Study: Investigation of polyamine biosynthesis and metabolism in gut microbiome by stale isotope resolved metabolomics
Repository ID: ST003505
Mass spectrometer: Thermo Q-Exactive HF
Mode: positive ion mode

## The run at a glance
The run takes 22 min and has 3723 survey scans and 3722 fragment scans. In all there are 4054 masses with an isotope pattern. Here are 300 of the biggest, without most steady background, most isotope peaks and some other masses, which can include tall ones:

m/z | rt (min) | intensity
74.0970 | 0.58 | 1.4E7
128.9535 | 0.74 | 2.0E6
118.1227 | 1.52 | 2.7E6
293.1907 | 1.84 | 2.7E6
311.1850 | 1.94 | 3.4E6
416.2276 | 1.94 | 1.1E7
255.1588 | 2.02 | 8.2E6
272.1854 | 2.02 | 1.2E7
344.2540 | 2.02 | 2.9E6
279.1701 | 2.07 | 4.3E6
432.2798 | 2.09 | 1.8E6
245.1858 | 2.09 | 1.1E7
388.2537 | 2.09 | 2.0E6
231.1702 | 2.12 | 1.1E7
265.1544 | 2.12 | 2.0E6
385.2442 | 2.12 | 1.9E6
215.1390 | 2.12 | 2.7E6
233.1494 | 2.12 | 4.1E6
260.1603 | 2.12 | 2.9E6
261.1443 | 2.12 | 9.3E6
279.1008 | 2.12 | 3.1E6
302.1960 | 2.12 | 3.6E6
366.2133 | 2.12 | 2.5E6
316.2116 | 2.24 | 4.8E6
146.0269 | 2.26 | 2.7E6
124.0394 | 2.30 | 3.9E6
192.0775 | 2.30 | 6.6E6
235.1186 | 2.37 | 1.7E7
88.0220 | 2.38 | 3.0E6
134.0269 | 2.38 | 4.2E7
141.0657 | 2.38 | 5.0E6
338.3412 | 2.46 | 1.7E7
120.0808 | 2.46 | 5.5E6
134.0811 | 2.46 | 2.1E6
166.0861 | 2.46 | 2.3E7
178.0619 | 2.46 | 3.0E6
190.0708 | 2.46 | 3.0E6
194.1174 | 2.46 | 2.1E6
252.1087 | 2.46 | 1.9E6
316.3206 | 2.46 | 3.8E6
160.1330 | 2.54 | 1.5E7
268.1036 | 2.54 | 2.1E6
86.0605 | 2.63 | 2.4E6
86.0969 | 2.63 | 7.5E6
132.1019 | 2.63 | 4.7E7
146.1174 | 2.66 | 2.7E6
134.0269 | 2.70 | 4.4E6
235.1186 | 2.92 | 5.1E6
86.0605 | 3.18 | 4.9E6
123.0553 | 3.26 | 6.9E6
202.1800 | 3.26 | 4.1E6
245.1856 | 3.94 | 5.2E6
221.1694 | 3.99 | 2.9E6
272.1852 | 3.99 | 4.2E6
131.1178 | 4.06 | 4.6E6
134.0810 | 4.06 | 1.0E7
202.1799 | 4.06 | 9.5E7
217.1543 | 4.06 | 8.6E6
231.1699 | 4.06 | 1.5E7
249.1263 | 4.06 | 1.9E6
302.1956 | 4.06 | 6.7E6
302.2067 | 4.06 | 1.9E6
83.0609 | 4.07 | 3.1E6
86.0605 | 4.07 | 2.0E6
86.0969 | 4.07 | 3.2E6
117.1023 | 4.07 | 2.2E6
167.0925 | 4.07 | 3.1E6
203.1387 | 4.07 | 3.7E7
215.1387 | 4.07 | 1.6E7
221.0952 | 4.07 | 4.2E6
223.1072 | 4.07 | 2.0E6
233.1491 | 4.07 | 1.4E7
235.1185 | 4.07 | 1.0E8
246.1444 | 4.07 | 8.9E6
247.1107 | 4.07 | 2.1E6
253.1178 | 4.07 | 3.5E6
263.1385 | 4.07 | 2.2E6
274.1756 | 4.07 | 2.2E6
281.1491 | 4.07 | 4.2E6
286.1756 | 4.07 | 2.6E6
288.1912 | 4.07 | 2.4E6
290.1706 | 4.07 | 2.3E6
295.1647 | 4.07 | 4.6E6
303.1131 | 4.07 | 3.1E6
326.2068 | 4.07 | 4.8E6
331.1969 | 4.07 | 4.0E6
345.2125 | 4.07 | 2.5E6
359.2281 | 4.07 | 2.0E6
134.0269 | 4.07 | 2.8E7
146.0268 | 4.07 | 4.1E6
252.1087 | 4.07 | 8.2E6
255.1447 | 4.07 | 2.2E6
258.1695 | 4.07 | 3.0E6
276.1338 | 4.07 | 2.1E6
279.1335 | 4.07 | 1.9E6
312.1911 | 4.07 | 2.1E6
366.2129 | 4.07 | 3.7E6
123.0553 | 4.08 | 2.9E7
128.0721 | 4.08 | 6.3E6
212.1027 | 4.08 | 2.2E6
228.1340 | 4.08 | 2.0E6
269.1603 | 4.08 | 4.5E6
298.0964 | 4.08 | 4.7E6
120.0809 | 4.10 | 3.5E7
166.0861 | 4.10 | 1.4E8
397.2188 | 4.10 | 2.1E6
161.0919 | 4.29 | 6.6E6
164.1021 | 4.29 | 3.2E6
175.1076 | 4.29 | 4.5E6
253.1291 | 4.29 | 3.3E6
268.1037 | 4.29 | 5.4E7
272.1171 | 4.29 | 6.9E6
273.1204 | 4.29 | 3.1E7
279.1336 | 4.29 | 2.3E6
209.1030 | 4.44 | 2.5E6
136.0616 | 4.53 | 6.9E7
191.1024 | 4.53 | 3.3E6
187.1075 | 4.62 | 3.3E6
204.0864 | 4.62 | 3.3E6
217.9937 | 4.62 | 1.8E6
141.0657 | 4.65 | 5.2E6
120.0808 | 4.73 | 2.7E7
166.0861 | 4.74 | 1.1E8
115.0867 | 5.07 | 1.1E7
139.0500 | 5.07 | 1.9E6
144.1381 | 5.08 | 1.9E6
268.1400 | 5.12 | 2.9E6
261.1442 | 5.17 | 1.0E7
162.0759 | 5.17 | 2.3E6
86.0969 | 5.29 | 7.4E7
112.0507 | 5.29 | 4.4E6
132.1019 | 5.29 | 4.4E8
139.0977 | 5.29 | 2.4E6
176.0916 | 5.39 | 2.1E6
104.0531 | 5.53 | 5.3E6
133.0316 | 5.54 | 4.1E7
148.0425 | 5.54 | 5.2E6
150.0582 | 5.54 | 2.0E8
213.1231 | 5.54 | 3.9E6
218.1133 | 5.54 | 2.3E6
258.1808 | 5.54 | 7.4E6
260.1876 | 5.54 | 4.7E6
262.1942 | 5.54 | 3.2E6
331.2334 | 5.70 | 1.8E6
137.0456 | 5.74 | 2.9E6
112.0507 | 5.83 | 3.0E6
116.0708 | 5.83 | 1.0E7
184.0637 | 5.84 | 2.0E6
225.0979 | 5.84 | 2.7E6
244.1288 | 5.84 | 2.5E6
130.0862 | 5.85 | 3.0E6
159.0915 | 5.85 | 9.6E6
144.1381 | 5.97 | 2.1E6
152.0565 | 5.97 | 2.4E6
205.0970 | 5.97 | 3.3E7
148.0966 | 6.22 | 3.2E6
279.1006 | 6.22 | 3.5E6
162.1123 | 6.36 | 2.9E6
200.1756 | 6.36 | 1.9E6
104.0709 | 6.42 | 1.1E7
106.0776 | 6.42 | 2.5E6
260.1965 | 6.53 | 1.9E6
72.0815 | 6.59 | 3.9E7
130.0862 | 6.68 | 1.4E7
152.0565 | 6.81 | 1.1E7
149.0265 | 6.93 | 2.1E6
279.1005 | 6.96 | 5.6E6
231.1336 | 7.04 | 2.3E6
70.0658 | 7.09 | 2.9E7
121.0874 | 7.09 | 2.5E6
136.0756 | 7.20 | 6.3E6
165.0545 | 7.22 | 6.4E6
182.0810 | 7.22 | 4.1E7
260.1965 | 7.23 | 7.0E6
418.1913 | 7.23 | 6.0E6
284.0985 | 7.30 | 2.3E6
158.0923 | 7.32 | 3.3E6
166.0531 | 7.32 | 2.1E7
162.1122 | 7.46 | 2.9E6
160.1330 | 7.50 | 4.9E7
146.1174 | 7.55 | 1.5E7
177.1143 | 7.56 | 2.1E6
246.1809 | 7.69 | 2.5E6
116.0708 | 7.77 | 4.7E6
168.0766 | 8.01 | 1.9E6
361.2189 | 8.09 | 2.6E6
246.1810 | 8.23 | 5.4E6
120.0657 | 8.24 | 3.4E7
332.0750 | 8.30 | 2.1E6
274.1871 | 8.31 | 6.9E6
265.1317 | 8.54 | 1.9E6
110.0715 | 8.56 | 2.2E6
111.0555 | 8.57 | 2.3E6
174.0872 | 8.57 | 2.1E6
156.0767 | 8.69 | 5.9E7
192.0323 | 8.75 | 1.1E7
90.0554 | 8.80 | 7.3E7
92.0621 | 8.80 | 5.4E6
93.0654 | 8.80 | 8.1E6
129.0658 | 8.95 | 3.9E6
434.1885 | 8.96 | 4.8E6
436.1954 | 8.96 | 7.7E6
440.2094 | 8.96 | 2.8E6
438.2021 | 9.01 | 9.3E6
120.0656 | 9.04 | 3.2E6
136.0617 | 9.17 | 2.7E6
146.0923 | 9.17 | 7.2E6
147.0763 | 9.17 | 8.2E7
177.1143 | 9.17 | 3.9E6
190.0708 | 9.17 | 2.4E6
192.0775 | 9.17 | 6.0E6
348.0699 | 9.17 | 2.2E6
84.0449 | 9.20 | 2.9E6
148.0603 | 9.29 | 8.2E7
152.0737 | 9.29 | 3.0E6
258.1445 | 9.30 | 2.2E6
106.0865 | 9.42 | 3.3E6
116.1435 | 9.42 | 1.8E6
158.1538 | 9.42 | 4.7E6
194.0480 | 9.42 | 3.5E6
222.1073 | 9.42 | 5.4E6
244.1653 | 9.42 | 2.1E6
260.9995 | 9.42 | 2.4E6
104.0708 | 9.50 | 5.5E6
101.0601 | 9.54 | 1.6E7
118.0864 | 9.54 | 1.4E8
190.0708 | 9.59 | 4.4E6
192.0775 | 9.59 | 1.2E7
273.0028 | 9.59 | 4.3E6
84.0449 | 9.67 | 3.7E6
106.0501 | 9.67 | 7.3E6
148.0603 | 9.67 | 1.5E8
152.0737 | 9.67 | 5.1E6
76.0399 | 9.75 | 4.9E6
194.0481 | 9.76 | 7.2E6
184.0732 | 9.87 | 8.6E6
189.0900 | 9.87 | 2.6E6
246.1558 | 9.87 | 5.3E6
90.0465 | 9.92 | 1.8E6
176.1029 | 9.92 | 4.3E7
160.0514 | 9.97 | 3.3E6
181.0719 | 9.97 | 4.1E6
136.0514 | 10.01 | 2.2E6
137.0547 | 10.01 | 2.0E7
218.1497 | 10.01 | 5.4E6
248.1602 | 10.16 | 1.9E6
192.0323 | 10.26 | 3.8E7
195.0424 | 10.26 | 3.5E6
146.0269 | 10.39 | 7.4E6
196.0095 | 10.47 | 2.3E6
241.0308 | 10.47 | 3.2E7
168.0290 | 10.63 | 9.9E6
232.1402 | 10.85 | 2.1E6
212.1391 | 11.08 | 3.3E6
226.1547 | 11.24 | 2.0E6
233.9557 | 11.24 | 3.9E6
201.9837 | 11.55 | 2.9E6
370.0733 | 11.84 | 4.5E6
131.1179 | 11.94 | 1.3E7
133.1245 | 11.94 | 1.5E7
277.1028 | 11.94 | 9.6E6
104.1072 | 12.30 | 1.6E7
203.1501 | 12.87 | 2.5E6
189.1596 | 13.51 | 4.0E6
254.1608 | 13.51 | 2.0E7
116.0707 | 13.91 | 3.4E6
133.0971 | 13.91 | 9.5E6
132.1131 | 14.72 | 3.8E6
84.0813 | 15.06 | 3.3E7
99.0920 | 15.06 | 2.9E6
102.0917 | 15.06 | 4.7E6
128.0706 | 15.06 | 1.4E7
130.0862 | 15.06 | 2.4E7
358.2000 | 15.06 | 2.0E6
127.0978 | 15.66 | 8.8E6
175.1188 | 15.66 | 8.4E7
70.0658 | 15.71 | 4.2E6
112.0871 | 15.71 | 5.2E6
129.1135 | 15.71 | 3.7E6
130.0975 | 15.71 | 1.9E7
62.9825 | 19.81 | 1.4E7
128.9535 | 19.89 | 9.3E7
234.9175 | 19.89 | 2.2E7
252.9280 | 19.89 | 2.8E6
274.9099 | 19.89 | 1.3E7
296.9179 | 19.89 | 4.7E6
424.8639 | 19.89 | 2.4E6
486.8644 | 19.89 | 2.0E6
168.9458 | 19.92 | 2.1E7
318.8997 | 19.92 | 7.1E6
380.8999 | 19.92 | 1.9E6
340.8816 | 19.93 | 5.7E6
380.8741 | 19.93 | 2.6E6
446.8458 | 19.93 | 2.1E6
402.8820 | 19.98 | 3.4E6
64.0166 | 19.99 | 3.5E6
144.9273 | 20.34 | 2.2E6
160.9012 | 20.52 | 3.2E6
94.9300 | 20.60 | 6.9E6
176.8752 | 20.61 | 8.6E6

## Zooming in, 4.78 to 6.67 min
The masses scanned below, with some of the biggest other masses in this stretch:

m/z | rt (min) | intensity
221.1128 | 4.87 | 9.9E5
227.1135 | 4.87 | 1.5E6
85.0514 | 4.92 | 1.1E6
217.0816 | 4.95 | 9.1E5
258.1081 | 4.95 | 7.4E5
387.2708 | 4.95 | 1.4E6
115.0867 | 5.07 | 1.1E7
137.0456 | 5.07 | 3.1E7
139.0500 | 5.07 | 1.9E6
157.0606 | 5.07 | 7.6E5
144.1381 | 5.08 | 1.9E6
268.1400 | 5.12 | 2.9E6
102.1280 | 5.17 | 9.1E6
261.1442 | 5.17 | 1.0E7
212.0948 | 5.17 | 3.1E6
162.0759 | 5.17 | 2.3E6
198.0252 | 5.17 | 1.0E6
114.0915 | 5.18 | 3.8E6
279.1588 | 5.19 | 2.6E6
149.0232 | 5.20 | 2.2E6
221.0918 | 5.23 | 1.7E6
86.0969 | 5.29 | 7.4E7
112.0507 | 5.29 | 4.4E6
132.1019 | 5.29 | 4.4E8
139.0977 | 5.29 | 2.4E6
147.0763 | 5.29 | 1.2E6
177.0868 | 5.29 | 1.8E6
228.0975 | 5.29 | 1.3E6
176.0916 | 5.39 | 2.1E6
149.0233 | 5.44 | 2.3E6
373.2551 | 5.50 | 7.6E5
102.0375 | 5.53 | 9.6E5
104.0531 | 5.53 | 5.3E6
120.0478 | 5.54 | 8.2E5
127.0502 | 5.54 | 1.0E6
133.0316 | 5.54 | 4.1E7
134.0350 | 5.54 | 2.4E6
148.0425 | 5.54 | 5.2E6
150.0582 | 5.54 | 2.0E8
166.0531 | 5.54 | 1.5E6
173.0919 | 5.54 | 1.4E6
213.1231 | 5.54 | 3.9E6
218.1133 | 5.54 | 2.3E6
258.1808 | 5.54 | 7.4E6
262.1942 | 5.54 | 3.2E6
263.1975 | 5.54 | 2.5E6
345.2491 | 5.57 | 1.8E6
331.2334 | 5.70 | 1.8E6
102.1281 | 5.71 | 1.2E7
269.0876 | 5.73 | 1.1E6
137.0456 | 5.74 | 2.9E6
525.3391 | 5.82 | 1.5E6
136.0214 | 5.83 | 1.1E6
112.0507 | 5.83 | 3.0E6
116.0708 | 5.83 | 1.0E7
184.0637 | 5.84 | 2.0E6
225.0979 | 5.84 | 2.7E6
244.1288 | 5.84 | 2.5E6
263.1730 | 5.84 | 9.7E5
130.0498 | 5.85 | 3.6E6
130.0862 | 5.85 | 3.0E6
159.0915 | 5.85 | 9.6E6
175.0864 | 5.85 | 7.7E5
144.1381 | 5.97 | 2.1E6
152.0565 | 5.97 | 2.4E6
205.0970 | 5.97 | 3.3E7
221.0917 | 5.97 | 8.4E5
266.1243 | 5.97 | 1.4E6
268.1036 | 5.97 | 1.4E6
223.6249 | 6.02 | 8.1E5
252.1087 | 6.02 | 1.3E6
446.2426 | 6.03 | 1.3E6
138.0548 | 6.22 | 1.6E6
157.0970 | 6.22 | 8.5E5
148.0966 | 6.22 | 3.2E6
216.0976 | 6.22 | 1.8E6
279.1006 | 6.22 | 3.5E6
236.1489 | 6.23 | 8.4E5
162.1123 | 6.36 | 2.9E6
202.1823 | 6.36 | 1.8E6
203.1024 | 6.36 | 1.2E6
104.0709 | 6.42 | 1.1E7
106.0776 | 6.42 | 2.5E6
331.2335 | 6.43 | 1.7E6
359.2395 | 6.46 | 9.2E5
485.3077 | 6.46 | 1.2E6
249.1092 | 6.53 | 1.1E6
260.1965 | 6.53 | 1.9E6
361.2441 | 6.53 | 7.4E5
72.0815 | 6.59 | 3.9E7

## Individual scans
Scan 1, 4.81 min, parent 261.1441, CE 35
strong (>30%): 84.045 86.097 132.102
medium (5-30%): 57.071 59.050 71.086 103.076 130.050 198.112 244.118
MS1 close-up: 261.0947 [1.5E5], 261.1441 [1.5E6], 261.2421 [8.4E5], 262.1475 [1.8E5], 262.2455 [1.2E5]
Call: Tentatively 2-[[(4S)-4-amino-4-carboxybutanoyl]amino]hexanoic acid, CCCCC(NC(=O)CCC(N)C(=O)O)C(=O)O or a related isomer (C11H20N2O5, [M+H]+). Estimated probability 0.51.
Peak assignments:
198.112 = C10H16NO3+ (loss of CH5NO2)
132.102 = C6H14NO2+
130.050 = C5H8NO3+
103.076 = C5H11O2+
86.097 = C5H12N+
84.045 = C4H6NO+
71.086 = C5H11+
59.050 = C3H7O+
57.071 = C4H9+

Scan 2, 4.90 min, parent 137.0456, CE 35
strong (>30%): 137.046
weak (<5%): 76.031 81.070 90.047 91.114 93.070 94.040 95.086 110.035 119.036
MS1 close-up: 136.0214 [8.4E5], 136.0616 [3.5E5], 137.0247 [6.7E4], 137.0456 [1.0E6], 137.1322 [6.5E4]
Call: C5H5N4O+; most likely C5H4N4O as [M+H]+. No structure assigned.

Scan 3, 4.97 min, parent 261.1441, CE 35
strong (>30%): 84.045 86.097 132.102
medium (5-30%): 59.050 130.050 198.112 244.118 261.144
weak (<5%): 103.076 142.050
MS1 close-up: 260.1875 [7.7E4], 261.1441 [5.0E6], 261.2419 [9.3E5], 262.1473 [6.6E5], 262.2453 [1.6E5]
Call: Tentatively 2-[[(4S)-4-amino-4-carboxybutanoyl]amino]hexanoic acid, CCCCC(NC(=O)CCC(N)C(=O)O)C(=O)O or a related isomer (C11H20N2O5, [M+H]+). Estimated probability 0.51.
Peak assignments:
261.144 = C11H21N2O5+ precursor
198.112 = C10H16NO3+ (loss of CH5NO2)
132.102 = C6H14NO2+
130.050 = C5H8NO3+
86.097 = C5H12N+
84.045 = C4H6NO+
59.050 = C3H7O+

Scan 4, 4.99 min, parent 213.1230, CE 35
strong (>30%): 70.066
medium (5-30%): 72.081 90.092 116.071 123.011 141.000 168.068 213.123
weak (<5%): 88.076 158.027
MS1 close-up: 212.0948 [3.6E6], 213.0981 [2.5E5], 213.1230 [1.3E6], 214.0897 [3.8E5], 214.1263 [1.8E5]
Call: Tentatively Pro-Pro, O=C(O)C1CCCN1C(=O)C1CCCN1 or a related isomer (C10H16N2O3, [M+H]+). Estimated probability 0.58.
Peak assignments:
213.123 = C10H17N2O3+ precursor
116.071 = C5H10NO2+ (loss of C5H7NO)
90.092 = C4H12NO+
88.076 = C4H10NO+
72.081 = C4H10N+
70.066 = C4H8N+

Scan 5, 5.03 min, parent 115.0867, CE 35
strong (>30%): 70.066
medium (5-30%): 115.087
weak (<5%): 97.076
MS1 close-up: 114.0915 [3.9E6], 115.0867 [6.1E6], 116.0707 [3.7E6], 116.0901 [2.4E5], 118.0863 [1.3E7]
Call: C5H11N2O+; most likely C5H10N2O as [M+H]+. No structure assigned. Estimated probability 0.90.
Structure candidates, most likely first:
3-aminopiperidin-2-one, NC1CCCNC1=O as [M+H]+ (0.37)
prolinamide, NC(=O)C1CCCN1 as [M+H]+ (0.06)
Ornithine, NCCCC(N)C(=O)O as [M+H-H2O]+ (0.05)
other (0.52)
Peak assignments:
115.087 = C5H11N2O+ precursor
97.076 = C5H9N2+ (loss of H2O)
70.066 = C4H8N+ (loss of CH3NO)

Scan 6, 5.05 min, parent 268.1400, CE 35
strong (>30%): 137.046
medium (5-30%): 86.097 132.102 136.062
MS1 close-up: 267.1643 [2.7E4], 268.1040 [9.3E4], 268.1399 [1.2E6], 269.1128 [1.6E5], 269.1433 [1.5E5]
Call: C11H18N5O3+; most likely C11H17N5O3 as [M+H]+. No structure assigned. Estimated probability 0.90. Class: Carboxylic acids and derivatives.
Peak assignments:
137.046 = C5H5N4O+
136.062 = C5H6N5+
132.102 = C6H14NO2+
86.097 = C5H12N+

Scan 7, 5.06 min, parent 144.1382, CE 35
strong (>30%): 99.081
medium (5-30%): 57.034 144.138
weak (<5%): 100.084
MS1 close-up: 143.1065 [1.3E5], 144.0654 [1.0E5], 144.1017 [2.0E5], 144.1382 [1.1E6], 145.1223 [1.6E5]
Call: The ion is C8H18NO+. Estimated probability 0.99.
Peak assignments:
144.138 = C8H18NO+ precursor
99.081 = C6H11O+ (loss of C2H7N)
57.034 = C3H5O+ (loss of C5H13N)

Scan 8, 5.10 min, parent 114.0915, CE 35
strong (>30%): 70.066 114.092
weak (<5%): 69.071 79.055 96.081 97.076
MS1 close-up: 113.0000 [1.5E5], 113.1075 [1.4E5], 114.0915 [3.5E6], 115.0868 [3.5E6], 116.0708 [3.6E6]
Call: The ion is C6H12NO+. Estimated probability 1.00.
Structure candidates for C6H13NO2 [M+H-H2O]+, most likely first:
Aminocaproic acid, NCCCCCC(=O)O (0.49)
5-amino-6-methyloxan-2-ol, CC1OC(O)CCC1N (0.09)
4-amino-5-hydroxyhexanal, CC(O)C(N)CCC=O (0.07)
3-iminohexane-2,5-diol, CC(O)CC(=N)C(C)O (0.04)
4-amino-3-methylpentanoic acid, CC(N)C(C)CC(=O)O (0.03)
other (0.28)
Peak assignments:
114.092 = C6H12NO+ precursor
96.081 = C6H10N+ (loss of H2O)
79.055 = C6H7+ (loss of H2O + NH3)
70.066 = C4H8N+ (loss of C2H4O)
69.071 = C5H9+ (loss of CH3NO)

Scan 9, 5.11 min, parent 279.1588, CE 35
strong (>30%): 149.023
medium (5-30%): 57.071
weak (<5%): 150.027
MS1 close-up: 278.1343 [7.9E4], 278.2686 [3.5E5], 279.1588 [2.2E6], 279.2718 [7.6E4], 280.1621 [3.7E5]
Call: Tentatively Dibutyl phthalate, CCCCOC(=O)c1ccccc1C(=O)OCCCC or a related isomer (C16H22O4, [M+H]+). Estimated probability 0.55.
Peak assignments:
149.023 = C8H5O3+
57.071 = C4H9+

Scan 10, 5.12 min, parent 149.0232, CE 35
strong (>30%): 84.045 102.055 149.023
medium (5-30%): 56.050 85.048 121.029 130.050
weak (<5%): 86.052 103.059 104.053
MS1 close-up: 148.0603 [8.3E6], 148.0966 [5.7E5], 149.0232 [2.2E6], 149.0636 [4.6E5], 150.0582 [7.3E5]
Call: Tentative composition C8H5O3+. Possibly formed in the source. Much of the strong signal is not assigned to this ion.

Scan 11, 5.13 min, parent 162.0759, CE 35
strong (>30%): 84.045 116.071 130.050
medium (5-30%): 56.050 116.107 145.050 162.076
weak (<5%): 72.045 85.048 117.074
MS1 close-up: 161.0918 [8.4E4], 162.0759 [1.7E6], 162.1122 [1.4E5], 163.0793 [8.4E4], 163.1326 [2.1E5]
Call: C6H11NO4, seen as [M+H]+. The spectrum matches Glutamic acid gamma methyl ester, C(=O)(CCC(N)C(=O)O)OC (MSI level 2).
Peak assignments:
162.076 = C6H12NO4+ precursor
145.050 = C6H9O4+ (loss of NH3)
130.050 = C5H8NO3+ (loss of CH4O)
116.071 = C5H10NO2+ (loss of CH2O2)
84.045 = C4H6NO+ (loss of C2H6O3)
56.050 = C3H6N+

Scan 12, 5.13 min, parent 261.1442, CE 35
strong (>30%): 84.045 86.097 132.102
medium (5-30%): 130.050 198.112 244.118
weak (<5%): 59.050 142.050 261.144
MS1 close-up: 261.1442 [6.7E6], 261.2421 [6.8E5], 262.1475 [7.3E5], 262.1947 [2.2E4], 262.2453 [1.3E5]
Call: Tentatively 2-[[(4S)-4-amino-4-carboxybutanoyl]amino]hexanoic acid, CCCCC(NC(=O)CCC(N)C(=O)O)C(=O)O or a related isomer (C11H20N2O5, [M+H]+). Estimated probability 0.51.
Peak assignments:
261.144 = C11H21N2O5+ precursor
198.112 = C10H16NO3+ (loss of CH5NO2)
132.102 = C6H14NO2+
130.050 = C5H8NO3+
86.097 = C5H12N+
84.045 = C4H6NO+
59.050 = C3H7O+

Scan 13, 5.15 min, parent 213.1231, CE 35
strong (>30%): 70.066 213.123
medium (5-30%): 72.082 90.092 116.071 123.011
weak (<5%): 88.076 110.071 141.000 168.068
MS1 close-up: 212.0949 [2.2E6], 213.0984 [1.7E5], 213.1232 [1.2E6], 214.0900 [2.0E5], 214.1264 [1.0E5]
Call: Tentatively Pro-Pro, O=C(O)C1CCCN1C(=O)C1CCCN1 or a related isomer (C10H16N2O3, [M+H]+). Estimated probability 0.59.
Peak assignments:
213.123 = C10H17N2O3+ precursor
116.071 = C5H10NO2+ (loss of C5H7NO)
90.092 = C4H12NO+
72.082 = C4H10N+
70.066 = C4H8N+

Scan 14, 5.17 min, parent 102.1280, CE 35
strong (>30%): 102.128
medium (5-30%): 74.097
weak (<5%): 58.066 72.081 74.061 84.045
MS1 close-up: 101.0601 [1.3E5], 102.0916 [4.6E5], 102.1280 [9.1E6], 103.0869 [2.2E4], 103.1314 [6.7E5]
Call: [M+H]+ of C6H15N, probably Triethylamine, CCN(CC)CC. Estimated probability 0.77.
Structure candidates for C6H15N [M+H]+, most likely first:
Triethylamine, CCN(CC)CC (0.77)
other (0.23)
Peak assignments:
102.128 = C6H16N+ precursor
74.097 = C4H12N+ (loss of C2H4)
72.081 = C4H10N+ (loss of C2H6)
58.066 = C3H8N+ (loss of C3H8)

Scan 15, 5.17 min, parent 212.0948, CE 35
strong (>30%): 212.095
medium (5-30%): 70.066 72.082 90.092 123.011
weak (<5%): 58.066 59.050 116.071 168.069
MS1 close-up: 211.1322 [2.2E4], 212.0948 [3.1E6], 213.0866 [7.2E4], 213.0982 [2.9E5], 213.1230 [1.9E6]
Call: Tentative composition C7H18NO4S+. Estimated probability 0.83.
Structure candidates for C7H17NO4S [M+H]+, most likely first:
C[N+](C)(CCO)CCCS(=O)(=O)[O-] (0.46)
other (0.54)
Peak assignments:
212.095 = C7H18NO4S+ precursor
168.069 = C5H14NO3S+ (loss of C2H4O)
123.011 = C3H7O3S+ (loss of C4H11NO)
116.071 = C5H10NO2+
90.092 = C4H12NO+
72.082 = C4H10N+
70.066 = C4H8N+
59.050 = C3H7O+
58.066 = C3H8N+

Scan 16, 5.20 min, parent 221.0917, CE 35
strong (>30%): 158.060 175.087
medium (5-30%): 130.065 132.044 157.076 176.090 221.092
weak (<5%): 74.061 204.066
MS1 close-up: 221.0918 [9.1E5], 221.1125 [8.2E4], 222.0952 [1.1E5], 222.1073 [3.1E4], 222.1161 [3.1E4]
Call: [M+H]+ of C11H12N2O3; best candidate, uncertain: Oxindolylalanine, NC(CC1C(=O)Nc2ccccc21)C(=O)O. Estimated probability 0.64.
Structure candidates for C11H12N2O3 [M+H]+, most likely first:
Oxindolylalanine, NC(CC1C(=O)Nc2ccccc21)C(=O)O (0.64)
O=C(O)C1CC2c3ccccc3NOC2N1 (0.04)
2-(3-amino-2-oxo-3,4-dihydro-1H-quinolin-4-yl)acetic acid, NC1C(=O)Nc2ccccc2C1CC(=O)O (0.04)
O=C(O)C1CC2(O)c3ccccc3NC2N1 (0.03)
other (0.25)
Peak assignments:
221.092 = C11H13N2O3+ precursor
175.087 = C10H11N2O+ (loss of CH2O2)
158.060 = C10H8NO+ (loss of CH5NO2)
157.076 = C10H9N2+ (loss of CH2O2 + H2O)
132.044 = C8H6NO+ (loss of C3H7NO2)
130.065 = C9H8N+ (loss of C2H5NO3)

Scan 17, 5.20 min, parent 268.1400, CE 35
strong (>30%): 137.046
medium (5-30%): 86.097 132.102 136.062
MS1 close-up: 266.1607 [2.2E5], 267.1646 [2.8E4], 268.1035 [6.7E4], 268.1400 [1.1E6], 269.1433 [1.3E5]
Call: C11H18N5O3+; most likely C11H17N5O3 as [M+H]+. No structure assigned. Estimated probability 0.90. Class: Carboxylic acids and derivatives.
Peak assignments:
137.046 = C5H5N4O+
136.062 = C5H6N5+
132.102 = C6H14NO2+
86.097 = C5H12N+

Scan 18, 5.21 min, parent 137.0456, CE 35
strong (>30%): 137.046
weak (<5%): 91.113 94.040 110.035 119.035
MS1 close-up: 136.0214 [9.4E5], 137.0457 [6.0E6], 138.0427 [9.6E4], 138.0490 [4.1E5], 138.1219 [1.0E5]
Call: C5H5N4O+; most likely C5H4N4O as [M+H]+. No structure assigned. Estimated probability 0.91.
Structure candidates for C5H4N4O [M+H]+, most likely first:
Hypoxanthine, Oc1ncnc2nc[nH]c12 (0.32)
Allopurinol, Oc1ncnc2n[nH]cc12 (0.08)
3-hydroxyimidazo[4,5-b]pyrazine, On1cnc2nccnc21 (0.04)
other (0.56)
Peak assignments:
137.046 = C5H5N4O+ precursor
119.035 = C5H3N4+ (loss of H2O)
110.035 = C4H4N3O+ (loss of HCN)
94.040 = C4H4N3+ (loss of HNCO)

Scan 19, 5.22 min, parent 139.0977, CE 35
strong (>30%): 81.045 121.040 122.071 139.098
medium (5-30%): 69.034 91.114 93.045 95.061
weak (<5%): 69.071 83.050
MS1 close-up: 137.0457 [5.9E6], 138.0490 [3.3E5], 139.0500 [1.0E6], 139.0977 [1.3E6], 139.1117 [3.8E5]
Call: The ion is C6H11N4+. Estimated probability 1.00. Class: Diazines.
Peak assignments:
139.098 = C6H11N4+ precursor
122.071 = C6H8N3+ (loss of NH3)
95.061 = C5H7N2+ (loss of CH4N2)
93.045 = C5H5N2+ (loss of CH6N2)
81.045 = C4H5N2+ (loss of C2H6N2)

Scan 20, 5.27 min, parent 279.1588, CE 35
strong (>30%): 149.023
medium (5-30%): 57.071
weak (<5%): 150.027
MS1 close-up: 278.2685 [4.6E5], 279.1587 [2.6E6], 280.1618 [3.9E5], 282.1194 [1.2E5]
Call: Tentatively Dibutyl phthalate, CCCCOC(=O)c1ccccc1C(=O)OCCCC or a related isomer (C16H22O4, [M+H]+). Estimated probability 0.55. Class: Benzene and substituted derivatives.
Peak assignments:
149.023 = C8H5O3+
57.071 = C4H9+

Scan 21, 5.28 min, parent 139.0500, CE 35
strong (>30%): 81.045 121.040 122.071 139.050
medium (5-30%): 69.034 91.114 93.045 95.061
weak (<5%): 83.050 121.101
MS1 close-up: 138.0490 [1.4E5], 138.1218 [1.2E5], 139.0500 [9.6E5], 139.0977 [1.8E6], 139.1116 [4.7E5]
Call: C6H7N2O2+; most likely C6H6N2O2 as [M+H]+. No structure assigned. Estimated probability 0.79. The spectrum may be mixed.
Peak assignments:
139.050 = C6H7N2O2+ precursor
121.040 = C6H5N2O+ (loss of H2O)
95.061 = C5H7N2+ (loss of CO2)
93.045 = C5H5N2+ (loss of CH2O2)
81.045 = C4H5N2+ (loss of C2H2O2)
69.034 = C4H5O+ (loss of C2H2N2O)

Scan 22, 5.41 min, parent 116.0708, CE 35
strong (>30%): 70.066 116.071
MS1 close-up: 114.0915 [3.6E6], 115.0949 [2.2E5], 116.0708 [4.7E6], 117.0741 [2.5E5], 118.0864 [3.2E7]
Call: Tentatively Proline, O=C(O)C1CCCN1 or a related isomer (C5H9NO2, [M+H]+). Estimated probability 0.55.
Structure candidates for C5H9NO2 [M+H]+, most likely first:
Proline, O=C(O)C1CCCN1 (0.23)
other (0.77)
Peak assignments:
116.071 = C5H10NO2+ precursor
70.066 = C4H8N+ (loss of CH2O2)

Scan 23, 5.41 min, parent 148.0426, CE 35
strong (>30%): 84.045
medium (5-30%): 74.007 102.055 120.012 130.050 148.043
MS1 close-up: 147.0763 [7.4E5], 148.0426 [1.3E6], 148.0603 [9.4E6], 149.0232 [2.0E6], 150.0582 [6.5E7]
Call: Tentative composition C5H10NO2S+. Estimated probability 0.83. The spectrum may be mixed.
Peak assignments:
148.043 = C5H10NO2S+ precursor
120.012 = C3H6NO2S+ (loss of C2H4)
102.055 = C4H8NO2+ (loss of CH2S)
84.045 = C4H6NO+ (loss of CH4OS)
74.007 = C2H4NS+ (loss of C3H6O2)

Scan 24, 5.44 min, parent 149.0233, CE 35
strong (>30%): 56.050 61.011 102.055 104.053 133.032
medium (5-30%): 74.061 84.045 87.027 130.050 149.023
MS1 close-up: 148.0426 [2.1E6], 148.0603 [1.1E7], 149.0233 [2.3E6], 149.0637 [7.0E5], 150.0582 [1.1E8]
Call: Tentative composition C8H5O3+. Possibly formed in the source. Much of the strong signal is not assigned to this ion.

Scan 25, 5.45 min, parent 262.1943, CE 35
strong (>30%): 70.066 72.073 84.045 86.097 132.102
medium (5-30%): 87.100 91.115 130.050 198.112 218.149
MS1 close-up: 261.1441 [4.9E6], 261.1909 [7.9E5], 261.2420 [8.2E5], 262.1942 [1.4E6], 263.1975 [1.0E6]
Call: Low-mass fragments fit 86.097 C5H12N+. Commonly read as 86.097 (leucine or isoleucine immonium), though other structures fit.

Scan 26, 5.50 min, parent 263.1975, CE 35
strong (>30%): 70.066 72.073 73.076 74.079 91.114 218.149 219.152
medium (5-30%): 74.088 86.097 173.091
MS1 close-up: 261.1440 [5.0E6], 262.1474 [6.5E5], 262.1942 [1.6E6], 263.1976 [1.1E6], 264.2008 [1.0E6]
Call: Low-mass fragments fit 86.097 C5H12N+, 73.076 C3H9N2+. Commonly read as 86.097 (leucine or isoleucine immonium), though other structures fit.

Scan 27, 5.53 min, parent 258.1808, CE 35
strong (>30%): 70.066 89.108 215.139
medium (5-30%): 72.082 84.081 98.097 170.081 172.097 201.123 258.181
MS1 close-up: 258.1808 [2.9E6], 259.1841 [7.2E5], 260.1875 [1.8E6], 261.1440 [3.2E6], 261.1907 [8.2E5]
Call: Tentative composition C12H24N3O3+. Estimated probability 0.51.
Peak assignments:
258.181 = C12H24N3O3+ precursor
215.139 = C10H19N2O3+ (loss of C2H5N)
201.123 = C9H17N2O3+ (loss of C3H7N)
172.097 = C8H14NO3+ (loss of C4H10N2)
170.081 = C8H12NO3+ (loss of C4H12N2)
98.097 = C6H12N+
89.108 = C4H13N2+
84.081 = C5H10N+
72.082 = C4H10N+
70.066 = C4H8N+

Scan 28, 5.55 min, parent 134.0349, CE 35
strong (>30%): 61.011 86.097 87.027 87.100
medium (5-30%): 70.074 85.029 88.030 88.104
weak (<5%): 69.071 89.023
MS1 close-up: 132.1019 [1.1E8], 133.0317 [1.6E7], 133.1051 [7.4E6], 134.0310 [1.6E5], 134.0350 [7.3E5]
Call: Low-mass fragments fit 85.029 C4H5O2+. The spectrum may be mixed.

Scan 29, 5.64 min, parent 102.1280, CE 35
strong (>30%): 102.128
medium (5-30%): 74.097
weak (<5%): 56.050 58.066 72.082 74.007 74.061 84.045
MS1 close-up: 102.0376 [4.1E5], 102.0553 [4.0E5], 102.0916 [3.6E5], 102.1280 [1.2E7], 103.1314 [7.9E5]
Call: [M+H]+ of C6H15N, probably Triethylamine, CCN(CC)CC. Estimated probability 0.77. Class: Organonitrogen compounds.
Structure candidates for C6H15N [M+H]+, most likely first:
Triethylamine, CCN(CC)CC (0.77)
other (0.23)
Peak assignments:
102.128 = C6H16N+ precursor
74.097 = C4H12N+ (loss of C2H4)
72.082 = C4H10N+ (loss of C2H6)
58.066 = C3H8N+ (loss of C3H8)

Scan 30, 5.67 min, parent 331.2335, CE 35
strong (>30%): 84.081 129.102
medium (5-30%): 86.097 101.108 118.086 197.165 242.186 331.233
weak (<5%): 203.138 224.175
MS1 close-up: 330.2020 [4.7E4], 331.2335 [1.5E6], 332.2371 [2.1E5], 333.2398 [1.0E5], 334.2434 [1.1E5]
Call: Tentatively Lys-Ala-Leu, CC(C)CC(NC(=O)C(C)NC(=O)C(N)CCCCN)C(=O)O or a related isomer (C15H30N4O4, [M+H]+). Estimated probability 0.52.
Peak assignments:
331.233 = C15H31N4O4+ precursor
242.186 = C12H24N3O2+ (loss of C3H7NO2)
224.175 = C12H22N3O+
197.165 = C11H21N2O+
129.102 = C6H13N2O+
118.086 = C5H12NO2+
101.108 = C5H13N2+
86.097 = C5H12N+
84.081 = C5H10N+

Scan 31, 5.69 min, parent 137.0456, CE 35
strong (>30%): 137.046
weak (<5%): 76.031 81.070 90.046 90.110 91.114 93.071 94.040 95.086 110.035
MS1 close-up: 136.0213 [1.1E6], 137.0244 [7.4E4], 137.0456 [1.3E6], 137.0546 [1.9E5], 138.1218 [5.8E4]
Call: The ion is C5H5N4O+. This scan alone may not settle the call.

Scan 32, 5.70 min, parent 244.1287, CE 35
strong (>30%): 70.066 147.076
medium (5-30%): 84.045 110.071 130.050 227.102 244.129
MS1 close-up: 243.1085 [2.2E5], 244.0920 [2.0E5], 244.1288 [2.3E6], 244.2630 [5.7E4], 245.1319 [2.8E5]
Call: [M+H]+ of C10H17N3O4; probably Pro-Gln, NC(=O)CCC(NC(=O)C1CCCN1)C(=O)O or a near isomer. Estimated probability 0.84.
Peak assignments:
244.129 = C10H18N3O4+ precursor
147.076 = C5H11N2O3+ (loss of C5H7NO)
130.050 = C5H8NO3+
110.071 = C5H8N3+
84.045 = C4H6NO+
70.066 = C4H8N+

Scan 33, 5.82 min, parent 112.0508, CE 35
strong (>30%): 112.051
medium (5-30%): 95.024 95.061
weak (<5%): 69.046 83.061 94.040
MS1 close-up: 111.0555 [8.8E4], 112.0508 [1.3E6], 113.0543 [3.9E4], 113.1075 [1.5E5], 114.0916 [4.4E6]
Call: Tentatively Cytosine, N=c1ccnc(O)[nH]1 or a related isomer (C4H5N3O, [M+H]+). Estimated probability 0.52.
Structure candidates for C4H5N3O [M+H]+, most likely first:
Cytosine, N=c1ccnc(O)[nH]1 (0.39)
other (0.61)
Peak assignments:
112.051 = C4H6N3O+ precursor
95.024 = C4H3N2O+ (loss of NH3)
94.040 = C4H4N3+ (loss of H2O)
69.046 = C3H5N2+ (loss of HNCO)

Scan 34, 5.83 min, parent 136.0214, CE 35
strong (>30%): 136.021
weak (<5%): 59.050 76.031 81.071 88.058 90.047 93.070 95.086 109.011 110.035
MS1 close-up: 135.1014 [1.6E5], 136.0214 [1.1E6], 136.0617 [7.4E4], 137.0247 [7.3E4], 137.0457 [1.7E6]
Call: Tentative composition C7H6NS+. This spectrum alone may not be enough to confirm it.

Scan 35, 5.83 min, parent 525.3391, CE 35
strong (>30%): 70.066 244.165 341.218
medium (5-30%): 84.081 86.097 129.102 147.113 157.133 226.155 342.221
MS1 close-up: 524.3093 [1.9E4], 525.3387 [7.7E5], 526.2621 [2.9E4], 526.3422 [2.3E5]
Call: C25H45N6O6+; most likely C25H44N6O6 as [M+H]+. No structure assigned. Estimated probability 0.98.
Structure candidates for C25H44N6O6 [M+H]+, most likely first:
CCC(C)C(NC(=O)C(C)N)C(=O)N1CCCC1C(=O)N1CCCC1C(=O)NC(CCCCN)C(=O)O (in silico) (0.15)
CC(C)CC(NC(=O)C(C)N)C(=O)N1CCCC1C(=O)N1CCCC1C(=O)NC(CCCCN)C(=O)O (in silico) (0.09)
other (0.76)
Peak assignments:
226.155 = C9H18N6O+•
157.133 = C8H17N2O+
147.113 = C6H15N2O2+
129.102 = C6H13N2O+
86.097 = C5H12N+
84.081 = C5H10N+
70.066 = C4H8N+

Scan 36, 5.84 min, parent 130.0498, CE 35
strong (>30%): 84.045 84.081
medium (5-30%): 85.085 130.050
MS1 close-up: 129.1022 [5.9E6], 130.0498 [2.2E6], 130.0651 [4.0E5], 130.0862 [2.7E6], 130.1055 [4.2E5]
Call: C5H8NO3+; most likely C5H7NO3 as [M+H]+. No structure assigned. Much of the strong signal is not assigned to this ion. The spectrum may be mixed.

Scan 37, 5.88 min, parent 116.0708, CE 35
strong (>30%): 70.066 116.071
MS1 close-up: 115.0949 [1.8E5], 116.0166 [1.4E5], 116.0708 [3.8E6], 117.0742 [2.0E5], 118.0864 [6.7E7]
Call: [M+H]+ of C5H9NO2; probably Proline, O=C(O)C1CCCN1 or a near isomer. Estimated probability 0.85.
Structure candidates for C5H9NO2 [M+H]+, most likely first:
Proline, O=C(O)C1CCCN1 (0.46)
other (0.54)
Peak assignments:
116.071 = C5H10NO2+ precursor
70.066 = C4H8N+ (loss of CH2O2)

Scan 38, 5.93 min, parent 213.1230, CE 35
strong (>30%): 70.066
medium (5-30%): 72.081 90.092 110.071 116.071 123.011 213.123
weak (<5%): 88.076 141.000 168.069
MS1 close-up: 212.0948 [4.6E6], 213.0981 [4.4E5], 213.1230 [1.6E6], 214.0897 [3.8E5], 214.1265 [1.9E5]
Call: Tentatively Pro-Pro, O=C(O)C1CCCN1C(=O)C1CCCN1 or a related isomer (C10H16N2O3, [M+H]+). Estimated probability 0.57. Class: Carboxylic acids and derivatives.
Peak assignments:
213.123 = C10H17N2O3+ precursor
116.071 = C5H10NO2+ (loss of C5H7NO)
90.092 = C4H12NO+
72.081 = C4H10N+
70.066 = C4H8N+

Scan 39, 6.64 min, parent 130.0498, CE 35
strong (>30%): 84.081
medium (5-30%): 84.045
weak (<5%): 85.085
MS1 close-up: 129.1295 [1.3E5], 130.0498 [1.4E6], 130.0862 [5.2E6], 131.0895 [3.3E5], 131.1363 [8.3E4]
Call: C5H8NO3+; most likely C5H7NO3 as [M+H]+. No structure assigned. Much of the strong signal is not assigned to this ion. The spectrum may be mixed.

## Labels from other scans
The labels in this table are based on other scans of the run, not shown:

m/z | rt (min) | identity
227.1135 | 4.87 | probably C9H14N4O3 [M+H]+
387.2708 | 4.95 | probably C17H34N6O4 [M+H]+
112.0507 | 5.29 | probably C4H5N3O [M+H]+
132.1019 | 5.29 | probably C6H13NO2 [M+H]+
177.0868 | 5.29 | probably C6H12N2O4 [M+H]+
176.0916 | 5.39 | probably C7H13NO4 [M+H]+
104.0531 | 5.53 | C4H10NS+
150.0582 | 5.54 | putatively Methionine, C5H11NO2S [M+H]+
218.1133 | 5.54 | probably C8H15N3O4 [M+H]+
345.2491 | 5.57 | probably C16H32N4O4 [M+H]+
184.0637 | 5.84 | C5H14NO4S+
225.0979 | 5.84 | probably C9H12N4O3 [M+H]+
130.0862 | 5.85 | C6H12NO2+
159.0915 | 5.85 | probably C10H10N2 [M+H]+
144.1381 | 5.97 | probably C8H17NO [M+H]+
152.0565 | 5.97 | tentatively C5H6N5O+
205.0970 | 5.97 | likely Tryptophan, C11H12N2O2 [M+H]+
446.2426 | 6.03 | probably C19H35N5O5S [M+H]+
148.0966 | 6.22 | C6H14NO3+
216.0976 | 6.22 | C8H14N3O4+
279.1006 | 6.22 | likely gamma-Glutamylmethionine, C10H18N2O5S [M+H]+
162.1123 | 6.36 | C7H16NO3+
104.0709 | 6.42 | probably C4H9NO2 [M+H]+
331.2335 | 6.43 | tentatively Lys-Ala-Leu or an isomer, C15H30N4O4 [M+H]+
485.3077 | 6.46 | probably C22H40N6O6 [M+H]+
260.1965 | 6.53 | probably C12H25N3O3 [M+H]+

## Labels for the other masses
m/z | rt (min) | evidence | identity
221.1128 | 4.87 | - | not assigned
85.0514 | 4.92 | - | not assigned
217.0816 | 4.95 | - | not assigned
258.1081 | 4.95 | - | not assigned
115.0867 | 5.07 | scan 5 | probably C5H10N2O [M+H]+
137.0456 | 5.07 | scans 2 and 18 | probably C5H4N4O [M+H]+
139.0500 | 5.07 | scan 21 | probably C6H6N2O2 [M+H]+ (the spectrum may be mixed)
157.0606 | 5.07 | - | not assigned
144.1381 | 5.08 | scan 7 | C8H18NO+
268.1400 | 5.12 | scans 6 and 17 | probably C11H17N5O3 [M+H]+
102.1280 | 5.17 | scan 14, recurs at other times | likely Triethylamine, C6H15N [M+H]+, usually a lab contaminant (perhaps background, or a peak's tail)
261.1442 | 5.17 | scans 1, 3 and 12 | tentatively 2-[[(4S)-4-amino-4-carboxybutanoyl]amino]hexanoic acid or an isomer, C11H20N2O5 [M+H]+
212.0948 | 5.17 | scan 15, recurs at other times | tentatively C7H18NO4S+ (perhaps background, or a peak's tail)
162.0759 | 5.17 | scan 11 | putatively Glutamic acid gamma methyl ester, C6H11NO4 [M+H]+
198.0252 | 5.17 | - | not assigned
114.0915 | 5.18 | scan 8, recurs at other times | C6H12NO+ (perhaps background, or a peak's tail)
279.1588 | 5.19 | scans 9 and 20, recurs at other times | tentatively Dibutyl phthalate or an isomer, C16H22O4 [M+H]+, usually a lab contaminant (perhaps background, or a peak's tail)
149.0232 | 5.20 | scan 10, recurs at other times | tentatively C8H5O3+ (the spectrum may be mixed) (perhaps background, or a peak's tail)
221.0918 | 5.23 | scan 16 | tentatively Oxindolylalanine, C11H12N2O3 [M+H]+
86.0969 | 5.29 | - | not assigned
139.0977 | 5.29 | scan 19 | C6H11N4+
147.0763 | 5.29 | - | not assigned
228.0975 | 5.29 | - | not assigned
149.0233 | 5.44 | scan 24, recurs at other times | tentatively C8H5O3+ (the spectrum may be mixed) (perhaps background, or a peak's tail)
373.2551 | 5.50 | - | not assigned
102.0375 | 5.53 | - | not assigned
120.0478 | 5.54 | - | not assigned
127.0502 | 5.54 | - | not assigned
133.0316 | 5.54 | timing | probably [M+H-NH3]+ of the molecule that gives 150.0582 (putatively Methionine)
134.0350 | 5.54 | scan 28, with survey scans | probably an isotope peak of 133.0316
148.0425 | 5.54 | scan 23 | tentatively C5H10NO2S+ (the spectrum may be mixed)
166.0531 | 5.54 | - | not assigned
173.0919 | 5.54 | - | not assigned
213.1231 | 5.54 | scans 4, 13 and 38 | tentatively Pro-Pro or an isomer, C10H16N2O3 [M+H]+
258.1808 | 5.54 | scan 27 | tentatively C12H24N3O3+
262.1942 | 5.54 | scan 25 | not assigned
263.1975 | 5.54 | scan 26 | not assigned
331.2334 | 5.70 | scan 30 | tentatively Lys-Ala-Leu or an isomer, C15H30N4O4 [M+H]+
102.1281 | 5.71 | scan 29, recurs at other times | likely Triethylamine, C6H15N [M+H]+, usually a lab contaminant (perhaps background, or a peak's tail)
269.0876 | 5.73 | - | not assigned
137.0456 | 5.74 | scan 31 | probably C5H5N4O+
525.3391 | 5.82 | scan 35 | probably C25H44N6O6 [M+H]+
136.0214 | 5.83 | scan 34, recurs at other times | tentatively C7H6NS+ (perhaps background, or a peak's tail)
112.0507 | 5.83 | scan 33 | tentatively Cytosine or an isomer, C4H5N3O [M+H]+
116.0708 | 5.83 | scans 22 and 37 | likely Proline or an isomer, C5H9NO2 [M+H]+
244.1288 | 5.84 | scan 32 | likely Pro-Gln or an isomer, C10H17N3O4 [M+H]+
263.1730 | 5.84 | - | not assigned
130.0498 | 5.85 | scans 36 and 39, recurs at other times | probably C5H7NO3 [M+H]+ (the spectrum may be mixed) (perhaps background, or a peak's tail)
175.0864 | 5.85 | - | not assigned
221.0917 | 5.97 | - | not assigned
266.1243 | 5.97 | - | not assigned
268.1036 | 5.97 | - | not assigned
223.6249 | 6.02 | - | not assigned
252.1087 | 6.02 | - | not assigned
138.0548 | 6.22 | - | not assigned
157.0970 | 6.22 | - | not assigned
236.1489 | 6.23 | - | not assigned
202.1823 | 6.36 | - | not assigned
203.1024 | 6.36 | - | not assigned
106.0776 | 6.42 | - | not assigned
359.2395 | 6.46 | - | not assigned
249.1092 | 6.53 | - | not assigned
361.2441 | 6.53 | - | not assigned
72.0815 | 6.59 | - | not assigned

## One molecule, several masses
- At 5.54 min, 2 masses probably come from one molecule, putatively Methionine (C5H11NO2S): 150.0582 [M+H]+ and 133.0316 [M+H-NH3]+.